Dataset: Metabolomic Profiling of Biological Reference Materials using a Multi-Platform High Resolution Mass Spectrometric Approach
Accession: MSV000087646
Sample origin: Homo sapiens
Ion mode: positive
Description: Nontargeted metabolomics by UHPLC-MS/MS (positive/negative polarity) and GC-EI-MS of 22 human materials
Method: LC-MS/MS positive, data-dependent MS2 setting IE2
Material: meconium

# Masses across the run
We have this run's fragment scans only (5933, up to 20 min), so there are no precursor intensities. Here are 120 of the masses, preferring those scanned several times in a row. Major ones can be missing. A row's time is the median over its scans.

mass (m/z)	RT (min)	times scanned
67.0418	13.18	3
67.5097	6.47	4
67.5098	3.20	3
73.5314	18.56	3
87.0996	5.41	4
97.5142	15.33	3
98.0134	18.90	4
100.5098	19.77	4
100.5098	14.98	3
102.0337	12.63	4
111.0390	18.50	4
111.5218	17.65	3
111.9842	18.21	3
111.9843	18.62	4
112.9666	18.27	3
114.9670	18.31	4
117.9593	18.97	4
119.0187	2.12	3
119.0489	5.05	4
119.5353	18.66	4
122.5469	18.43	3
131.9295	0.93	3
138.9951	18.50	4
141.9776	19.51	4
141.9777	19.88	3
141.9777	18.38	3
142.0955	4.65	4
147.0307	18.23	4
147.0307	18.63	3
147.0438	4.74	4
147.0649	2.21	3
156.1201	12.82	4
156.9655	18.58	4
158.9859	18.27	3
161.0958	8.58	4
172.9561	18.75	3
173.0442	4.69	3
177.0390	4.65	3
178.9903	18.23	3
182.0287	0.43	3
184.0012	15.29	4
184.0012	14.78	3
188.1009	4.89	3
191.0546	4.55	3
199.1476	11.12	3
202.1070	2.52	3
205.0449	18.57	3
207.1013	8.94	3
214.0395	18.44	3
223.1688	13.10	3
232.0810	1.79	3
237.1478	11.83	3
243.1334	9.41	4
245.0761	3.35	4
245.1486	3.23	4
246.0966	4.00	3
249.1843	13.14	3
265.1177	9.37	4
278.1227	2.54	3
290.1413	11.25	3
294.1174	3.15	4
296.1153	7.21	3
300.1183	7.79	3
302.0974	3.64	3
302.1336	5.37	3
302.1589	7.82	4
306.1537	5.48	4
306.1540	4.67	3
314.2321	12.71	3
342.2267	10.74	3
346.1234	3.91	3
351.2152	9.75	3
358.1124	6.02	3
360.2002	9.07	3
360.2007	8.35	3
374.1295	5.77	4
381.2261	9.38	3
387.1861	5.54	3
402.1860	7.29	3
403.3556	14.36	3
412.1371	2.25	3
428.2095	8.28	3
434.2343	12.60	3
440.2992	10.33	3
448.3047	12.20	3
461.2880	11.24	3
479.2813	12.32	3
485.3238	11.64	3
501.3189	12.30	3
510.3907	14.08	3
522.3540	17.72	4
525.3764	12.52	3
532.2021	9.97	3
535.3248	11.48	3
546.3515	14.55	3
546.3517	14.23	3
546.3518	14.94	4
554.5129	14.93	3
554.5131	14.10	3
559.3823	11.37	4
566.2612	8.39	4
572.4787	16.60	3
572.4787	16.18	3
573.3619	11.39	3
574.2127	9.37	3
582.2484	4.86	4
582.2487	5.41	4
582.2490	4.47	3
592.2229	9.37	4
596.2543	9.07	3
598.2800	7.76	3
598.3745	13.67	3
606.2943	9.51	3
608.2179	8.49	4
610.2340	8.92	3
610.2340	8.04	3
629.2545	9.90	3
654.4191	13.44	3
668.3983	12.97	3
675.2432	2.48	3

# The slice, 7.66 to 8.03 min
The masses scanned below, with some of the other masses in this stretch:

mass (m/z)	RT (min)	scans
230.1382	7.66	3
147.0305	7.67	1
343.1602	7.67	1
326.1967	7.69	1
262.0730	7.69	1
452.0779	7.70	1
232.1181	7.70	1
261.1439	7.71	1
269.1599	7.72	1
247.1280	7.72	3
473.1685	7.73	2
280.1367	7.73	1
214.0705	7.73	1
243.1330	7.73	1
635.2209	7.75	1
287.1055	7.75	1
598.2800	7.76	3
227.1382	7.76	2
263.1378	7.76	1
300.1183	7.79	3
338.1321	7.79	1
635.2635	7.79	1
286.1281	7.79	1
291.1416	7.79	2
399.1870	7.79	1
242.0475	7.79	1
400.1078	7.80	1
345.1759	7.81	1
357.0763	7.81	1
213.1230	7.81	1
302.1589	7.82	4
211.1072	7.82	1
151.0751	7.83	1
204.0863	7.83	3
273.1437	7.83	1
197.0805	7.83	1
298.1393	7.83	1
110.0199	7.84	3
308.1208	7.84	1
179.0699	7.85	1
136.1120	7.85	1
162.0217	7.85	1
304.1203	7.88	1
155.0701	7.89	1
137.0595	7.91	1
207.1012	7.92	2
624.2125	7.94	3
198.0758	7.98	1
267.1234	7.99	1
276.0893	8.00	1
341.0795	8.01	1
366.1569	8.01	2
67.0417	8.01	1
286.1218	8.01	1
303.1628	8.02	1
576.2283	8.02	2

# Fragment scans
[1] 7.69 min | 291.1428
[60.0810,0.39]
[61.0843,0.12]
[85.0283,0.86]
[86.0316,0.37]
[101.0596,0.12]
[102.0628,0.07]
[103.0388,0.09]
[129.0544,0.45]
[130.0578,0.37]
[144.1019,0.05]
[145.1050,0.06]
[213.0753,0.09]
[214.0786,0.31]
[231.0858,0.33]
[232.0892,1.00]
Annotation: Low-mass fragments fit 144.1019 C7H14NO2+, 129.0544 C6H9O3+, 103.0388 C4H7O3+, 101.0596 C5H9O2+, 85.0283 C4H5O2+, 60.0810 C3H10N+.

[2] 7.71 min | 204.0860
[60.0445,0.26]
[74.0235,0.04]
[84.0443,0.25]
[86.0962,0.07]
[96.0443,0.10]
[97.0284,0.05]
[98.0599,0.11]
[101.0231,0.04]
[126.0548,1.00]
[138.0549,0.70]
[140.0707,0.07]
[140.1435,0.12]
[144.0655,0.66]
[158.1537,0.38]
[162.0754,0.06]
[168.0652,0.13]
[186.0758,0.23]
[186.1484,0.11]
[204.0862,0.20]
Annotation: Ion formula C8H14NO5+; adduct and structure open. Estimated probability 1.00. Likely class: Organooxygen compounds.
Annotated peaks: 60.0445 C2H6NO+; 74.0235 C2H4NO2+; 84.0443 C4H6NO+; 86.0962 C5H12N+; 96.0443 C5H6NO+; 97.0284 C5H5O2+; 98.0599 C5H8NO+; 101.0231 C4H5O3+; 126.0548 C6H8NO2+ loss of C2H6O3; 138.0549 C7H8NO2+; 140.0707 C7H10NO2+ loss of CH2O2 + H2O; 144.0655 C6H10NO3+ loss of C2H4O2; 162.0754 C6H12NO4+ loss of C2H2O; 168.0652 C8H10NO3+ loss of 2 H2O; 186.0758 C8H12NO4+ loss of H2O; 204.0862 C8H14NO5+ precursor

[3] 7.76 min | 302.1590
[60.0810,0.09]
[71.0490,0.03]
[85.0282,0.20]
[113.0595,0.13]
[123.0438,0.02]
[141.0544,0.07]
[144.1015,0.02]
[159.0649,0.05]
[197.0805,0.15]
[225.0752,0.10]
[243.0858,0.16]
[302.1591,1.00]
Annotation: Fragments are those of a acylcarnitine. Mass fits CAR 7:2;O2, C14H23NO6, as [M+H]+.
Annotated peaks: 60.0810 C3H10N+; 71.0490 C4H7O+; 85.0282 C4H5O2+; 113.0595 C6H9O2+; 123.0438 C7H7O2+; 141.0544 C7H9O3+; 144.1015 C7H14NO2+; 159.0649 C7H11O4+; 197.0805 C10H13O4+; 225.0752 C11H13O5+; 243.0858 C11H15O6+ loss of C3H9N; 302.1591 C14H24NO6+ precursor

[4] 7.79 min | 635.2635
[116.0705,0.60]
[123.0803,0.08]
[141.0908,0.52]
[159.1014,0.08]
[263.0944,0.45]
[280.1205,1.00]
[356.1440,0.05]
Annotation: Low-mass fragments fit 159.1014 C8H15O3+, 141.0908 C8H13O2+, 123.0803 C8H11O+, 116.0705 C5H10NO2+.

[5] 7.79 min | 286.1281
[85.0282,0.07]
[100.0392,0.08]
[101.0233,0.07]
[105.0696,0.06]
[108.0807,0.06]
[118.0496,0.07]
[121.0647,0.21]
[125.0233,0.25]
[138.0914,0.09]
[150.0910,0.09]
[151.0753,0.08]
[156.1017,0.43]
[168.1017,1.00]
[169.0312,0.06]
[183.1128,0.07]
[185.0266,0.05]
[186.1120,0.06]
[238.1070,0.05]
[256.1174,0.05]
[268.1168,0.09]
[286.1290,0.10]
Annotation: Ion formula C13H20NO6+; adduct and structure open. Estimated probability 0.98.
Annotated peaks: 85.0282 C4H5O2+; 100.0392 C4H6NO2+; 101.0233 C4H5O3+; 105.0696 C8H9+; 108.0807 C7H10N+; 118.0496 C4H8NO3+; 121.0647 C8H9O+; 125.0233 C6H5O3+; 138.0914 C8H12NO+; 150.0910 C9H12NO+; 151.0753 C9H11O2+; 156.1017 C8H14NO2+; 168.1017 C9H14NO2+; 186.1120 C9H16NO3+; 238.1070 C12H16NO4+ loss of CH4O2; 256.1174 C12H18NO5+ loss of CH2O; 268.1168 C13H18NO5+ loss of H2O; 286.1290 C13H20NO6+ precursor

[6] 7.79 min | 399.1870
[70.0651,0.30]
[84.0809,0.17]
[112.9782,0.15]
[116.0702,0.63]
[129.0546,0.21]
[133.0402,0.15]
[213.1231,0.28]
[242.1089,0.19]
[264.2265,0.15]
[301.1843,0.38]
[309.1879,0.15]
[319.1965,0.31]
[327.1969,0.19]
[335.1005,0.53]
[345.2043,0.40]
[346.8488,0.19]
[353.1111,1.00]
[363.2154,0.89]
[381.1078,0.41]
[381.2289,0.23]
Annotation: Low-mass fragments fit 129.0546 C6H9O3+, 116.0702 C5H10NO2+, 84.0809 C5H10N+, 70.0651 C4H8N+.

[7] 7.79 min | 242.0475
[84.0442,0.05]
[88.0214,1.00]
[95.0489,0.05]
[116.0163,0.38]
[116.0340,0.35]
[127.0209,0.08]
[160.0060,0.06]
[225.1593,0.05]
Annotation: Best ion formula, uncertain: C10H12NO4S+. Estimated probability 0.81. Likely class: Carboxylic acids and derivatives.
Annotated peaks: 84.0442 C4H6NO+; 88.0214 C3H6NS+; 95.0489 C6H7O+; 116.0163 C4H6NOS+; 116.0340 C4H6NO3+; 127.0209 C6H7OS+; 160.0060 C5H6NO3S+ loss of C5H6O

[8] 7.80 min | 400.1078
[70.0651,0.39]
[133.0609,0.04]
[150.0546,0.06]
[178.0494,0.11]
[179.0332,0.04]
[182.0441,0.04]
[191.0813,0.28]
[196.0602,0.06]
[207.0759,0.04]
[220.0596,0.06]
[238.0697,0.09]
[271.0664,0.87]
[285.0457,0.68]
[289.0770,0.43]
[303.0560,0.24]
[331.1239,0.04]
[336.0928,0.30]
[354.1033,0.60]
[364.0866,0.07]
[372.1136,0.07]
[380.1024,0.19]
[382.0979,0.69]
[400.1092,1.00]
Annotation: Precursor loses H2O to 382.0979, CH2O2 to 354.1033, CH2O2 + H2O to 336.0928, C5H7NO3 to 271.0664. Formula candidates: C13H22NO13+, score 0.81; C17H23ClN3O4S+, score 0.11. If C13H22NO13+: peaks explained: 382.0979 C13H20NO12+, 372.1136 C12H22NO12+, 364.0866 C13H18NO11+, 354.1033 C12H20NO11+, 336.0928 C12H18NO10+, 303.0560 C8H15O12+, 289.0770 C8H17O11+, 285.0457 C8H13O11+, 271.0664 C8H15O10+, 238.0697 C11H12NO5+, 220.0596 C11H10NO4+, 196.0602 C9H10NO4+, 182.0441 C8H8NO4+, 179.0332 C9H7O4+, 178.0494 C9H8NO3+, 150.0546 C8H8NO2+, 70.0651 C4H8N+.

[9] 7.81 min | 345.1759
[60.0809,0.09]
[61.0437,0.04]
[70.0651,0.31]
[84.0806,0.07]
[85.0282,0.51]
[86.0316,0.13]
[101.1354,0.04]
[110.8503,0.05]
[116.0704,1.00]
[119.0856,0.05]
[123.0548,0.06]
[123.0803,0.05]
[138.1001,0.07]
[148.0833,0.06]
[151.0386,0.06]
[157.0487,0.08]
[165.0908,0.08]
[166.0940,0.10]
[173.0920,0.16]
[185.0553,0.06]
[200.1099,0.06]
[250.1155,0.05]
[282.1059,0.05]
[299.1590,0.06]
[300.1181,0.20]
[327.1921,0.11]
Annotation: Best ion formula, uncertain: C14H25N4O6+. Estimated probability 0.70.
Annotated peaks: 60.0809 C3H10N+; 70.0651 C4H8N+; 84.0806 C5H10N+; 85.0282 C4H5O2+; 116.0704 C5H10NO2+; 119.0856 C9H11+; 123.0548 C6H7N2O+; 123.0803 C8H11O+; 151.0386 C8H7O3+; 157.0487 C7H9O4+; 165.0908 C10H13O2+; 173.0920 C7H13N2O3+; 185.0553 C7H9N2O4+; 300.1181 C12H18N3O6+ loss of C2H7N
Candidates for C14H24N4O6 [M+H]+, with the chance of each: 0.15 Gln-Thr-Pro, CC(O)C(NC(=O)C(N)CCC(N)=O)C(=O)N1CCCC1C(=O)O; 0.06 Thr-Gln-Pro, CC(O)C(N)C(=O)NC(CCC(N)=O)C(=O)N1CCCC1C(=O)O; 0.79 not listed

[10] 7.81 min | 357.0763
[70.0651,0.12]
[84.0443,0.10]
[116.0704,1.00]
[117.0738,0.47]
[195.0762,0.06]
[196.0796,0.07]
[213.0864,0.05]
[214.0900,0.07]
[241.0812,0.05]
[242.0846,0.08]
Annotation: Low-mass fragments fit 116.0704 C5H10NO2+, 84.0443 C4H6NO+, 70.0651 C4H8N+.

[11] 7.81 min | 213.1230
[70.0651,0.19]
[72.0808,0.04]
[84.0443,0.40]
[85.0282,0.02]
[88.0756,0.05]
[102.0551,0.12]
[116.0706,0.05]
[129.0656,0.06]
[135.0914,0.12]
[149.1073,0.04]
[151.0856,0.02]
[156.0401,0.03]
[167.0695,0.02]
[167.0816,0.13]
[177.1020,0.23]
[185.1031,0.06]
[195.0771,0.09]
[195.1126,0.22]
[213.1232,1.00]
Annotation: Ion formula C10H17N2O3+; adduct and structure open. Estimated probability 0.91.
Annotated peaks: 70.0651 C4H8N+; 72.0808 C4H10N+; 84.0443 C4H6NO+; 85.0282 C4H5O2+; 88.0756 C4H10NO+; 102.0551 C4H8NO2+; 116.0706 C5H10NO2+ loss of C5H7NO; 129.0656 C5H9N2O2+ loss of C5H8O; 135.0914 C8H11N2+ loss of C2H6O3; 149.1073 C9H13N2+ loss of CH2O2 + H2O; 151.0856 C8H11N2O+ loss of C2H6O2; 167.0695 C9H11O3+ loss of CH6N2; 167.0816 C8H11N2O2+ loss of C2H6O; 177.1020 C10H13N2O+ loss of 2 H2O; 195.1126 C10H15N2O2+ loss of H2O; 213.1232 C10H17N2O3+ precursor

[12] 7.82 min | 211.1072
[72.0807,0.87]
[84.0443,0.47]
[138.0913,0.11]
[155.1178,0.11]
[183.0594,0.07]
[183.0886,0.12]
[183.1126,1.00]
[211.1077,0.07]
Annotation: Ion formula C10H15N2O3+; adduct and structure open. Estimated probability 1.00. Likely class: Carboxylic acids and derivatives.
Annotated peaks: 72.0807 C4H10N+; 84.0443 C4H6NO+; 138.0913 C8H12NO+ loss of C2H3NO2; 155.1178 C8H15N2O+ loss of C2O2; 183.0886 C9H13NO3+•; 183.1126 C9H15N2O2+ loss of CO; 211.1077 C10H15N2O3+ precursor

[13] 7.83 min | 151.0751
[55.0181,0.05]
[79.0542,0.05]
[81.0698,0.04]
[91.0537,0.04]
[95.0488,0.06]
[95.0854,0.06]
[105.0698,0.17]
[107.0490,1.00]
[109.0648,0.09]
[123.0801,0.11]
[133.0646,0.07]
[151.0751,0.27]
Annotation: Level 3: related to the [M+H-H2O]+ ion of 3-(2-hydroxyphenyl)propanoate, O=C(O)CCc1ccccc1O, with +H2 (+2.0157 Da). That gives C9H11O2+. Probably two more hydrogens (a reduced form); the site is not known. The formula is firmer than the structure.
Annotated peaks: 55.0181 C3H3O+ loss of C6H8O; 79.0542 C6H7+ loss of C3H4O2; 81.0698 C6H9+ loss of C3H2O2; 91.0537 C7H7+ loss of C2H4O2; 95.0488 C6H7O+ loss of C3H4O; 95.0854 C7H11+ loss of C2O2; 105.0698 C8H9+ loss of CH2O2; 107.0490 C7H7O+ loss of C2H4O; 109.0648 C7H9O+ loss of C2H2O; 123.0801 C8H11O+ loss of CO; 151.0751 C9H11O2+ precursor

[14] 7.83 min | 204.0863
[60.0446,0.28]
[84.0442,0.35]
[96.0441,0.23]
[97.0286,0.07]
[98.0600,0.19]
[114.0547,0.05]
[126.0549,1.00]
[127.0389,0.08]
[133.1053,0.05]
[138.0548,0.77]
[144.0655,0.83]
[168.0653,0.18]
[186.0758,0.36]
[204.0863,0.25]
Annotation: Ion formula C8H14NO5+; adduct and structure open. Estimated probability 1.00. Likely class: Organooxygen compounds.
Annotated peaks: 60.0446 C2H6NO+; 84.0442 C4H6NO+; 96.0441 C5H6NO+; 97.0286 C5H5O2+; 98.0600 C5H8NO+; 114.0547 C5H8NO2+ loss of C3H6O3; 126.0549 C6H8NO2+ loss of C2H6O3; 127.0389 C6H7O3+ loss of C2H7NO2; 138.0548 C7H8NO2+; 144.0655 C6H10NO3+ loss of C2H4O2; 168.0653 C8H10NO3+ loss of 2 H2O; 186.0758 C8H12NO4+ loss of H2O; 204.0863 C8H14NO5+ precursor

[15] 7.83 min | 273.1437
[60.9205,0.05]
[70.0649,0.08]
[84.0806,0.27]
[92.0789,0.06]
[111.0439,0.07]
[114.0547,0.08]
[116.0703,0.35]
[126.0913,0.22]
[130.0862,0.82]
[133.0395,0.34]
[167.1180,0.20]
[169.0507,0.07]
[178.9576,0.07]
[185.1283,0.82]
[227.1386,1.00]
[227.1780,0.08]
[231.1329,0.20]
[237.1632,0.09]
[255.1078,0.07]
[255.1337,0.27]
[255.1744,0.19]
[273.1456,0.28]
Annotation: Ion C12H21N2O5+, likely [M+H]+ of C12H20N2O5; structure open. Estimated probability 0.99. Likely class: Carboxylic acids and derivatives.
Annotated peaks: 70.0649 C4H8N+; 84.0806 C5H10N+; 111.0439 C6H7O2+; 114.0547 C5H8NO2+; 116.0703 C5H10NO2+; 126.0913 C7H12NO+; 130.0862 C6H12NO2+; 133.0395 C7H5N2O+; 167.1180 C9H15N2O+; 185.1283 C9H17N2O2+ loss of C3H4O3; 227.1386 C11H19N2O3+ loss of CH2O2; 231.1329 C10H19N2O4+ loss of C2H2O; 255.1337 C12H19N2O4+ loss of H2O; 273.1456 C12H21N2O5+ precursor
Candidates for C12H20N2O5 [M+H]+, with the chance of each: 0.39 CCC(NC(C)C(=O)N1CCCC1C(=O)O)C(=O)O; 0.04 CC(C)C(NCC(=O)N1CCCC1C(=O)O)C(=O)O (in silico); 0.57 not listed

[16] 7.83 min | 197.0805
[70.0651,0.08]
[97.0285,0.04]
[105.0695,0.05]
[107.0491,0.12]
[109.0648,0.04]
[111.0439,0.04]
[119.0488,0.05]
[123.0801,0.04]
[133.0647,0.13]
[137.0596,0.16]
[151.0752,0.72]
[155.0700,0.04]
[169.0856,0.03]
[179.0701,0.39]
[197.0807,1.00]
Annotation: Precursor loses H2O to 179.0701, CH2O2 to 151.0752, C2H4O2 to 137.0596, CH2O2 + H2O to 133.0647. Low-mass fragments fit 123.0801 C8H11O+, 111.0439 C6H7O2+, 109.0648 C7H9O+, 107.0491 C7H7O+, 105.0695 C8H9+, 97.0285 C5H5O2+.

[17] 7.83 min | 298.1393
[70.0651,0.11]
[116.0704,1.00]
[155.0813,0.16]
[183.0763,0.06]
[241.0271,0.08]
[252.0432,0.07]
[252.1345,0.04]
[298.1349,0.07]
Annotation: Ion C13H20N3O5+, likely [M+H]+ of C13H19N3O5; structure open. Estimated probability 0.82.
Annotated peaks: 70.0651 C4H8N+; 116.0704 C5H10NO2+; 155.0813 C7H11N2O2+; 183.0763 C8H11N2O3+; 252.1345 C12H18N3O3+ loss of CH2O2
Candidates for C13H19N3O5 [M+H]+, with the chance of each: 0.22 CC(NC(=O)C1CCC(=O)N1)C(=O)N1CCCC1C(=O)O (in silico); 0.78 not listed

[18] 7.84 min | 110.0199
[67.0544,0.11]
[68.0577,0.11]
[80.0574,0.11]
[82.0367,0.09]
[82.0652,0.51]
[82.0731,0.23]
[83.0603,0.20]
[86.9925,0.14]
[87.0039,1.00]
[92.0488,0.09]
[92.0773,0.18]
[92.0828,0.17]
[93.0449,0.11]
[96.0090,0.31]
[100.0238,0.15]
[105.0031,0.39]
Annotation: Likely inorganic or metal-containing ion. This scan alone may not settle the call. Estimated probability 0.90.

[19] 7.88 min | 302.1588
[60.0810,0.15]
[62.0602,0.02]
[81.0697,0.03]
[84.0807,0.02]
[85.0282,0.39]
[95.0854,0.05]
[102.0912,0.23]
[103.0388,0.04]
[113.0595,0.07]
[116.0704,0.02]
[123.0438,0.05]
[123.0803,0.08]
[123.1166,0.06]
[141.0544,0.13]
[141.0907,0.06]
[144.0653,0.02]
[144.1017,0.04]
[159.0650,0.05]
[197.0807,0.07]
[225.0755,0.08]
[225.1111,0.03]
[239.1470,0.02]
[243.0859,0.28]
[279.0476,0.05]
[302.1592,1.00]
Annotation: [M+H]+ of CAR 7:2;O2, C14H23NO6 (rule-based lipid annotation). The places of the oxygens and of any double bond are not determined.
Annotated peaks: 60.0810 C3H10N+; 62.0602 C2H8NO+; 81.0697 C6H9+; 84.0807 C5H10N+; 85.0282 C4H5O2+; 95.0854 C7H11+; 102.0912 C5H12NO+; 103.0388 C4H7O3+; 113.0595 C6H9O2+; 116.0704 C5H10NO2+; 123.0438 C7H7O2+; 123.0803 C8H11O+; 123.1166 C9H15+; 141.0544 C7H9O3+; 141.0907 C8H13O2+; 144.0653 C6H10NO3+; 144.1017 C7H14NO2+; 159.0650 C7H11O4+; 197.0807 C10H13O4+; 225.0755 C11H13O5+; 225.1111 C12H17O4+ loss of C2H7NO2; 243.0859 C11H15O6+ loss of C3H9N; 302.1592 C14H24NO6+ precursor

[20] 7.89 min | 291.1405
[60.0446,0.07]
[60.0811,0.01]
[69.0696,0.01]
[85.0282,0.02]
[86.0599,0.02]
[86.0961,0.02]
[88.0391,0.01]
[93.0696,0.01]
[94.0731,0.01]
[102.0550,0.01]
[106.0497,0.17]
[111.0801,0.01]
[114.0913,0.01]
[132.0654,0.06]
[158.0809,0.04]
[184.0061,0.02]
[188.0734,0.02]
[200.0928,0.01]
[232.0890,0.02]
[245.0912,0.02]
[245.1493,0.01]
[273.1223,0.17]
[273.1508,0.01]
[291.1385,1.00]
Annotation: Low-mass fragments fit 158.0809 C7H12NO3+, 111.0801 C7H11O+, 93.0696 C7H9+, 88.0391 C3H6NO2+, 86.0961 C5H12N+, 86.0599 C4H8NO+, 85.0282 C4H5O2+, 69.0696 C5H9+, 60.0811 C3H10N+, 60.0446 C2H6NO+.

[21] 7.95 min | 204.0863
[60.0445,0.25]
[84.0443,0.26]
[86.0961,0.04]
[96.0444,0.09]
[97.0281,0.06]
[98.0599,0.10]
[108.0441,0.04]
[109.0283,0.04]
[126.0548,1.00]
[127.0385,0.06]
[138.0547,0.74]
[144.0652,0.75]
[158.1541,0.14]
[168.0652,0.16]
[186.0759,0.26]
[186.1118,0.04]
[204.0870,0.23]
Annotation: Ion formula C8H14NO5+; adduct and structure open. Estimated probability 1.00. Likely class: Organooxygen compounds.
Annotated peaks: 60.0445 C2H6NO+; 84.0443 C4H6NO+; 86.0961 C5H12N+; 96.0444 C5H6NO+; 97.0281 C5H5O2+; 98.0599 C5H8NO+; 108.0441 C6H6NO+; 109.0283 C6H5O2+; 126.0548 C6H8NO2+ loss of C2H6O3; 127.0385 C6H7O3+ loss of C2H7NO2; 138.0547 C7H8NO2+; 144.0652 C6H10NO3+ loss of C2H4O2; 168.0652 C8H10NO3+ loss of 2 H2O; 186.0759 C8H12NO4+ loss of H2O; 204.0870 C8H14NO5+ precursor

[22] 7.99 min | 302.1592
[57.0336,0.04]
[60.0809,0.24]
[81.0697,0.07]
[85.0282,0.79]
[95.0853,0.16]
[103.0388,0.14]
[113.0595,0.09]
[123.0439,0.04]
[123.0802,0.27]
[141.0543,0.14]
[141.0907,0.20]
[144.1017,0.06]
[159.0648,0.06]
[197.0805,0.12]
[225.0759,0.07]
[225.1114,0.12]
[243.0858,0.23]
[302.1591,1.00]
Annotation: Fragments are those of a acylcarnitine. Mass fits CAR 7:2;O2, C14H23NO6, as [M+H]+.
Annotated peaks: 57.0336 C3H5O+; 60.0809 C3H10N+; 81.0697 C6H9+; 85.0282 C4H5O2+; 95.0853 C7H11+; 103.0388 C4H7O3+; 113.0595 C6H9O2+; 123.0439 C7H7O2+; 123.0802 C8H11O+; 141.0543 C7H9O3+; 141.0907 C8H13O2+; 144.1017 C7H14NO2+; 159.0648 C7H11O4+; 197.0805 C10H13O4+; 225.0759 C11H13O5+; 225.1114 C12H17O4+ loss of C2H7NO2; 243.0858 C11H15O6+ loss of C3H9N; 302.1591 C14H24NO6+ precursor

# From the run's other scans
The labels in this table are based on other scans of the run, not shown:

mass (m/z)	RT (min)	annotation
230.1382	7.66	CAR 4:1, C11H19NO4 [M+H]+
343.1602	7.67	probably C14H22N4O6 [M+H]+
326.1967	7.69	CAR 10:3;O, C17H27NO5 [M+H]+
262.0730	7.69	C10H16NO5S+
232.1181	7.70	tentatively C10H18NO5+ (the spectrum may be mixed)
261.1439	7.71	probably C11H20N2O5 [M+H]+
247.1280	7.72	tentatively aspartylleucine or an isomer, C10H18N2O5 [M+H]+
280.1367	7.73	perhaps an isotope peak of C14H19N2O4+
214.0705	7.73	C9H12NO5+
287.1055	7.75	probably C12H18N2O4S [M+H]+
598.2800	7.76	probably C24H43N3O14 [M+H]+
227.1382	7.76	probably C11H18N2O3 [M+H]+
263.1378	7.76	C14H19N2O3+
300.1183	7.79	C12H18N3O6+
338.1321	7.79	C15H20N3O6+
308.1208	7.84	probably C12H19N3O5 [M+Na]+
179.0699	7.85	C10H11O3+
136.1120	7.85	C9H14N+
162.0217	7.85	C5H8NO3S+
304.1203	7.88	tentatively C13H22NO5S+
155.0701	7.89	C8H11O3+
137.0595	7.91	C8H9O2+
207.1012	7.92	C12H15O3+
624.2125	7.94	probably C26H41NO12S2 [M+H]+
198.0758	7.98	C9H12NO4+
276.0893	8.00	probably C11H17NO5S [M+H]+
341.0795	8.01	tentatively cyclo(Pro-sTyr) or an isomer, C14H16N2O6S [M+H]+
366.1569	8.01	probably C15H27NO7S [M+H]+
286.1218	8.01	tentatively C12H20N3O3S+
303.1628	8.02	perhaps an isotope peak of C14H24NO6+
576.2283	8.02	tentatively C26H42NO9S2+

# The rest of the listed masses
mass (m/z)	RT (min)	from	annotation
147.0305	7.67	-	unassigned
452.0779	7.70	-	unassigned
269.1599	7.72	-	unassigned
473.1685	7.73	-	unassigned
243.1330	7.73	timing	probably [M+H-H2O]+ of the molecule that gives 261.1439 (C11H20N2O5)
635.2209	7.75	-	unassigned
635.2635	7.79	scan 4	unassigned
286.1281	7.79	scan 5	C13H20NO6+
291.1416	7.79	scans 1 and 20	unassigned
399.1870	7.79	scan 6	unassigned
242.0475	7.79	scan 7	tentatively C10H12NO4S+
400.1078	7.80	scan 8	unassigned
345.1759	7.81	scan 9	tentatively C14H25N4O6+
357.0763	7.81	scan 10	unassigned
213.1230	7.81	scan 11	C10H17N2O3+
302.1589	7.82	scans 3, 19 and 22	CAR 7:2;O2, C14H23NO6 [M+H]+
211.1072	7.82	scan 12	C10H15N2O3+
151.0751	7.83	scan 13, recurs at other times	C9H11O2+ (perhaps background, or a peak's tail)
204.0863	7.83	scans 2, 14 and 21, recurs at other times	C8H14NO5+ (perhaps background, or a peak's tail)
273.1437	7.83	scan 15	probably C12H20N2O5 [M+H]+
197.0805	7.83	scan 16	unassigned
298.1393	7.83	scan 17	probably C13H19N3O5 [M+H]+
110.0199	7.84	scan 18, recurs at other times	probably an inorganic or metal-containing ion (perhaps background, or a peak's tail)
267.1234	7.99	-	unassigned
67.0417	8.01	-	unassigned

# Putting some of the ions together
- At 7.71 min, 2 masses probably come from one molecule, C11H20N2O5: 261.1439 [M+H]+ and 243.1330 [M+H-H2O]+.